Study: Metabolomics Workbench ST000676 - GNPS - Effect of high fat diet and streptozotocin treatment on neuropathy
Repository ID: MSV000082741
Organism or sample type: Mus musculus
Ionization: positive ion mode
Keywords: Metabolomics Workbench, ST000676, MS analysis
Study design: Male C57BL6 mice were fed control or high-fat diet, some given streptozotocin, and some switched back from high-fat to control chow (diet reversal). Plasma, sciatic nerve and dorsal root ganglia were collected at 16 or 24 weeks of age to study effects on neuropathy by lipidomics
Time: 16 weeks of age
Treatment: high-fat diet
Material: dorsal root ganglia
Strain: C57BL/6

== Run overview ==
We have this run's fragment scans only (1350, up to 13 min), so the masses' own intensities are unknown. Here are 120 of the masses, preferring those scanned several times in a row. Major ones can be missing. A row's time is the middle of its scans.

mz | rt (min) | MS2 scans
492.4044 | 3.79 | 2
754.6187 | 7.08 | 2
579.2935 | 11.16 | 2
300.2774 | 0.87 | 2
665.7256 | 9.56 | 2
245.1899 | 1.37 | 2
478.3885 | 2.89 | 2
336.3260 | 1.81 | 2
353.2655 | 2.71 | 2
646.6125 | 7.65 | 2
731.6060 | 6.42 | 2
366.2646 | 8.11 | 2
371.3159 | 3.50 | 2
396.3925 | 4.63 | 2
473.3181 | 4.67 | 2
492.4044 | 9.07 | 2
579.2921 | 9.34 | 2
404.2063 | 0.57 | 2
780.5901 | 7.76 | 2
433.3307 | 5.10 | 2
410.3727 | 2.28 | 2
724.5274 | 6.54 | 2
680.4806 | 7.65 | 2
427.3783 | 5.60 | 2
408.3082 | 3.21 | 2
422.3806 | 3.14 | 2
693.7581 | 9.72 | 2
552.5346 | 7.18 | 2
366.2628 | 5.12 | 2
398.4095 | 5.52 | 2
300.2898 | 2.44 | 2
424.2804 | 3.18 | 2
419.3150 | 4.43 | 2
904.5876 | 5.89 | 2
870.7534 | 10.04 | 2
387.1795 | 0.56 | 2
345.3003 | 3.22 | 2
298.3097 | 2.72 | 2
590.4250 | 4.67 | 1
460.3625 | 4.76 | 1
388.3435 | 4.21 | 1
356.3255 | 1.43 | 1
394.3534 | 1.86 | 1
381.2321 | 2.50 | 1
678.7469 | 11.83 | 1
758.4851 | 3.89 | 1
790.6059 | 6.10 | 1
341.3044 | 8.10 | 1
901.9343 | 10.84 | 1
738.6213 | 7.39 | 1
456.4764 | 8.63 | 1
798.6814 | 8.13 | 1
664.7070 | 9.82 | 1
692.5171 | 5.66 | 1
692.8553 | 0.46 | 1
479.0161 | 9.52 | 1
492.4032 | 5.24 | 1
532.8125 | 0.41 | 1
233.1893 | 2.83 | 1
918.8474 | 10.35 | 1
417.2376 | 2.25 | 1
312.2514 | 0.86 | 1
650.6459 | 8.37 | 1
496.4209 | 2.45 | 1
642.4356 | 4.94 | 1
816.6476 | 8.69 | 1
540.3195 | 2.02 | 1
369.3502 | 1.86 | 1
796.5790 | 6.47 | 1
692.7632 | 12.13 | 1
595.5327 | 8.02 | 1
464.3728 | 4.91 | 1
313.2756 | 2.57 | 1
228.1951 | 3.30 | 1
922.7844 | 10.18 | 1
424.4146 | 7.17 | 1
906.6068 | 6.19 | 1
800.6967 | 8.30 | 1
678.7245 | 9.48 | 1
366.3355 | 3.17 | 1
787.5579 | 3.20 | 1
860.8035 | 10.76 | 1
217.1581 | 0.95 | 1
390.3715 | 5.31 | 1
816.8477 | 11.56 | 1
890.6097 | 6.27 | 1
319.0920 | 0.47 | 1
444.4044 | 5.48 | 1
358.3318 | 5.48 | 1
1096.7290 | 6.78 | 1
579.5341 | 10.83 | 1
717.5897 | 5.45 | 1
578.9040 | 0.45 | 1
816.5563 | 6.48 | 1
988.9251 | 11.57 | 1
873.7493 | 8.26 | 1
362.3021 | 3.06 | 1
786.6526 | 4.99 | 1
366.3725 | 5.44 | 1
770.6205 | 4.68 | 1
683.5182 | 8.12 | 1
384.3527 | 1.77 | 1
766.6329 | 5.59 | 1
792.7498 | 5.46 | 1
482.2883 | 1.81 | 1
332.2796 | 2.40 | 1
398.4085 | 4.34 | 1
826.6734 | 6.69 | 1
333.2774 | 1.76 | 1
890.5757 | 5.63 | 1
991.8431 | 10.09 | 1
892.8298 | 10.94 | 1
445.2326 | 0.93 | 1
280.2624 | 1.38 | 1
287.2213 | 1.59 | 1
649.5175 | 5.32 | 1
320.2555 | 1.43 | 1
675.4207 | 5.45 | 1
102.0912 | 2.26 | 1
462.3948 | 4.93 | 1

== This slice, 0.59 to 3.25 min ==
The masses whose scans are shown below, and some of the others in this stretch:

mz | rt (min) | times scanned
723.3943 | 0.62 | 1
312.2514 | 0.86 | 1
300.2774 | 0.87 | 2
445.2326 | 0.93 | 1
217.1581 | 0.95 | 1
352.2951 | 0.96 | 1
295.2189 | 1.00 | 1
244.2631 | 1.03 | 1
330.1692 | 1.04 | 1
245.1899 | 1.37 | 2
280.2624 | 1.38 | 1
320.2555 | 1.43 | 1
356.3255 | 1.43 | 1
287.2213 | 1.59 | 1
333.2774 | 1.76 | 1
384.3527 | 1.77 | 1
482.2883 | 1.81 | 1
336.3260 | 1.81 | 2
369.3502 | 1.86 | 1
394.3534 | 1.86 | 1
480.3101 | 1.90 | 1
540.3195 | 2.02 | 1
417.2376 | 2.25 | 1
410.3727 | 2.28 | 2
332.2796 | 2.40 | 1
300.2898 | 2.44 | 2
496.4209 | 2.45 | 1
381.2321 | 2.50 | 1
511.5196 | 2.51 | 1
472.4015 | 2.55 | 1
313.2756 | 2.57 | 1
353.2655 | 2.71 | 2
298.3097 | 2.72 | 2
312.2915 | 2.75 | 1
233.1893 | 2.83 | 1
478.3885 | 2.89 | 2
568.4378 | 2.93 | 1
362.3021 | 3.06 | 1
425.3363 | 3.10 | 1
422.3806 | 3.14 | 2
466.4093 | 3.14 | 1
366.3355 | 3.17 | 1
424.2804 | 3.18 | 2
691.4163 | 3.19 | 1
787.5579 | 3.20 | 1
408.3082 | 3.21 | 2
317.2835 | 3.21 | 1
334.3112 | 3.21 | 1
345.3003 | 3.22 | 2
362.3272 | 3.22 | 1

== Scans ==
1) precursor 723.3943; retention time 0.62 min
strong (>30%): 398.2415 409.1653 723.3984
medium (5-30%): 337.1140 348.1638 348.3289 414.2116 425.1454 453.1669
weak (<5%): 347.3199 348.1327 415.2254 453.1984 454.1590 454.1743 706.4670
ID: Formula C41H48F2N8O2 ([M+H]+), rings plus double bonds: 21. No structure assigned.

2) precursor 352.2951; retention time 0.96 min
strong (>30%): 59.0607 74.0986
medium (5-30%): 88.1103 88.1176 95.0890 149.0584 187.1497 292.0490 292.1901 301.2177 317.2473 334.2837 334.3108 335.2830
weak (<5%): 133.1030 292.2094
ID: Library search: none. No formula scored well. Mass differences fit H2O to 334.2837. Low-mass fragments fit 59.0607 C2H7N2+.

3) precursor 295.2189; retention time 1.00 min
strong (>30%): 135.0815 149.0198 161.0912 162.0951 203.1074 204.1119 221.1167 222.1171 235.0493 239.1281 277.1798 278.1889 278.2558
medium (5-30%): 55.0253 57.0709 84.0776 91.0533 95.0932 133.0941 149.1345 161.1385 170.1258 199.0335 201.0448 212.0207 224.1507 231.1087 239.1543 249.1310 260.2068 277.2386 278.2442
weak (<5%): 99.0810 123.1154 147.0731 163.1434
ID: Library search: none. No formula scored well. Low-mass fragments fit 161.1385 C6H17N4O+, 91.0533 C7H7+. Commonly read as 91.0533 (benzyl or tropylium), though other structures fit.

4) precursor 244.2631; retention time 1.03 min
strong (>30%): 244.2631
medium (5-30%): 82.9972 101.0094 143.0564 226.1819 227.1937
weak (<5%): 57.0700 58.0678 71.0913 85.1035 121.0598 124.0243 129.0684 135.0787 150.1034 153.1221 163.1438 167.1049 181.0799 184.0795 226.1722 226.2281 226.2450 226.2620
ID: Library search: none. No formula scored well. Low-mass fragments fit 57.0700 C4H9+.

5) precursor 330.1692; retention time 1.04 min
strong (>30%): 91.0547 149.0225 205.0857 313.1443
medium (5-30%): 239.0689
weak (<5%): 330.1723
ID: Ion formula C19H24NO4+; adduct and structure open. Confidence 1.00. Likely class: Benzene and substituted derivatives.

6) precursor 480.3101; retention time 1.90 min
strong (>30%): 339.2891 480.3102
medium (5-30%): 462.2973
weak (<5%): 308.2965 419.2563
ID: Lipid LPE 18:1 (C23H46NO7P, [M+H]+), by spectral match. Double-bond position and branching are not determined.

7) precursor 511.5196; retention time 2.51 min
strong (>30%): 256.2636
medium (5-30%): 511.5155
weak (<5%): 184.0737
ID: Ion formula C32H67N2O2+; adduct and structure open. Confidence 0.96.

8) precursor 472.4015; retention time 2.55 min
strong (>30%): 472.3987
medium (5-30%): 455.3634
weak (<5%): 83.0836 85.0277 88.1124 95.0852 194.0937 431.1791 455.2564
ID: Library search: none. No formula scored well. Low-mass fragments fit 95.0852 C7H11+, 88.1124 C5H14N+, 85.0277 C4H5O2+.

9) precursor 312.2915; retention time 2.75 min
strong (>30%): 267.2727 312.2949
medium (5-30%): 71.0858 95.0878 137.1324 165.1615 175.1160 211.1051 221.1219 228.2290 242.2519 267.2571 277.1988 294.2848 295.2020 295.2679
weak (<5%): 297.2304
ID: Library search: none. No formula scored well. Low-mass fragments fit 137.1324 C10H17+, 71.0858 C5H11+.

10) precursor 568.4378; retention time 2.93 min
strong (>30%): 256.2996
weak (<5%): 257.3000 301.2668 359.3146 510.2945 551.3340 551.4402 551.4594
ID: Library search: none. Ranked ion formulas (unconfirmed): C36H58NO4+ 0.20.

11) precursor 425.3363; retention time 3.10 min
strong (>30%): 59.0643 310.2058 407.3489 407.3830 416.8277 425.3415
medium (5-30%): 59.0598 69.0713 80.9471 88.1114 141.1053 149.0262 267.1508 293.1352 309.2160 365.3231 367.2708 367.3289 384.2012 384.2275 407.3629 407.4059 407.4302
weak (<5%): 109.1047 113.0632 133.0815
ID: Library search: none. No formula scored well. Low-mass fragments fit 88.1114 C5H14N+, 59.0598 C2H7N2+.

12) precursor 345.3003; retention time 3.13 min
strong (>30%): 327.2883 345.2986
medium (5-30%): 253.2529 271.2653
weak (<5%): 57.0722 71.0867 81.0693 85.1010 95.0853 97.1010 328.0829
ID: A weak lead: MG 17:0, C20H40O4, [M+H]+. Confidence 0.62.

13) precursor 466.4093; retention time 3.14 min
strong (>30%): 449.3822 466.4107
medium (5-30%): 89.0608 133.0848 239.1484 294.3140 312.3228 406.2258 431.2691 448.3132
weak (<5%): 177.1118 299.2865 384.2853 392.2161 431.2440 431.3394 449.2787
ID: [M+NH4]+ of C25H52O6; a weak lead is CCCCCCCCCCCCCCCOCCOCCOCCOCCOCCO or something close to it. Confidence 0.54.

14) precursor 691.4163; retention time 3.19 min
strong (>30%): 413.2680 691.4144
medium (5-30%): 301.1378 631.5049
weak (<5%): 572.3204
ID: Ion formula probably C40H60NaO8+. A better scan would help confirm this. Confidence 0.77.

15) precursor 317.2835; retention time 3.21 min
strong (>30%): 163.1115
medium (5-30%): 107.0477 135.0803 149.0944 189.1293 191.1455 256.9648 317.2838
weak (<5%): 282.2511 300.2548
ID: Ion formula probably C22H37O+. Another ion of the same compound would help confirm this. Confidence 0.52.

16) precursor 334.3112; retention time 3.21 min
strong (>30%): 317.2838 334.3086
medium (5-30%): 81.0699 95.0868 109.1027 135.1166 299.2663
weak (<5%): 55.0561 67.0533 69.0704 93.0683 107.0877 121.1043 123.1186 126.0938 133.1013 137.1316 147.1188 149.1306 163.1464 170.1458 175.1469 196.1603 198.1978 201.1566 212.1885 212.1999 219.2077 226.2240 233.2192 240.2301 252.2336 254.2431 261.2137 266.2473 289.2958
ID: Ion formula probably C22H40NO+. A better scan would help confirm this. Confidence 0.68.

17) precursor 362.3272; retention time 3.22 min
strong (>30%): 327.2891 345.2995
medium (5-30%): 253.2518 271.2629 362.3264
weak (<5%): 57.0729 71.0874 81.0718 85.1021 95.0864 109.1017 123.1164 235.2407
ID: Comes out with scan 12, and the two masses fit one molecule, C20H40O4, as [M+H]+ there and [M+NH4]+ here. So this ion is probably C20H44NO4+.

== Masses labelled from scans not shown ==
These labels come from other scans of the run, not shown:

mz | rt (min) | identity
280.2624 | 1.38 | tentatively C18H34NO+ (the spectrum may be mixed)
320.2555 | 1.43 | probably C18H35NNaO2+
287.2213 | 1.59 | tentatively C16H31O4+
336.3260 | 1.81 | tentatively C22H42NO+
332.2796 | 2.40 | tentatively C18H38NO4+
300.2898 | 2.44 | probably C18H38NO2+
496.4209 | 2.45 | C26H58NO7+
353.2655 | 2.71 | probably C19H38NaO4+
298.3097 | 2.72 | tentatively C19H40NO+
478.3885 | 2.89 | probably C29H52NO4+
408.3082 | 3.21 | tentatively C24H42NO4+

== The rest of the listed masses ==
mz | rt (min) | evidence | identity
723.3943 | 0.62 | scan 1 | probably C41H48F2N8O2 [M+H]+
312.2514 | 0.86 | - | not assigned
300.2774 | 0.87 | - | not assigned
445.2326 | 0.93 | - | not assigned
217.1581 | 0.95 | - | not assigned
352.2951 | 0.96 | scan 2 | not assigned
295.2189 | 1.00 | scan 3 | not assigned
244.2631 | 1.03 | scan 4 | not assigned
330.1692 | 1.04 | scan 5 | C19H24NO4+
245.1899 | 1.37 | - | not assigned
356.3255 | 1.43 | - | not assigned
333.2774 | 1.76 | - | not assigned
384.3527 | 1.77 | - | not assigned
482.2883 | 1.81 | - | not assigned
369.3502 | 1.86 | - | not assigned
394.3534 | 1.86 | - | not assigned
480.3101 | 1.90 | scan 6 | putatively LPE 18:1, C23H46NO7P [M+H]+
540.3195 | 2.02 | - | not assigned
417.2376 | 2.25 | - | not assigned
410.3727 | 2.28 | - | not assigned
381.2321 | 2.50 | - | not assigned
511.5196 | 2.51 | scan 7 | C32H67N2O2+
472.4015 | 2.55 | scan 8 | not assigned
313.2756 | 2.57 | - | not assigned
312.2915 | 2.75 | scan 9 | not assigned
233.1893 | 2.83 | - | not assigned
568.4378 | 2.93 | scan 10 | not assigned
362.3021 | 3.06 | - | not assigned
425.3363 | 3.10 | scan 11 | not assigned
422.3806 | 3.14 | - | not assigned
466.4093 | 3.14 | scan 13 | tentatively CCCCCCCCCCCCCCCOCCOCCOCCOCCOCCO or an isomer, C25H52O6 [M+NH4]+, usually a lab contaminant
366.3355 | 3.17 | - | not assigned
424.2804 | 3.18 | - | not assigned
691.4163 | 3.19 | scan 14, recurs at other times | tentatively C40H60NaO8+ (perhaps background, or a peak's tail)
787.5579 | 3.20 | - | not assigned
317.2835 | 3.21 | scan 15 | tentatively C22H37O+
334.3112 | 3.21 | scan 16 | tentatively C22H40NO+
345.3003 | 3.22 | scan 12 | tentatively MG 17:0, C20H40O4 [M+H]+
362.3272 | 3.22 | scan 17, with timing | probably [M+NH4]+ of the molecule that gives 345.3003 (tentatively MG 17:0)

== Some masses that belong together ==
- At 3.22 min, 2 masses probably come from one molecule, tentatively MG 17:0 (C20H40O4): 345.3003 [M+H]+ and 362.3272 [M+NH4]+.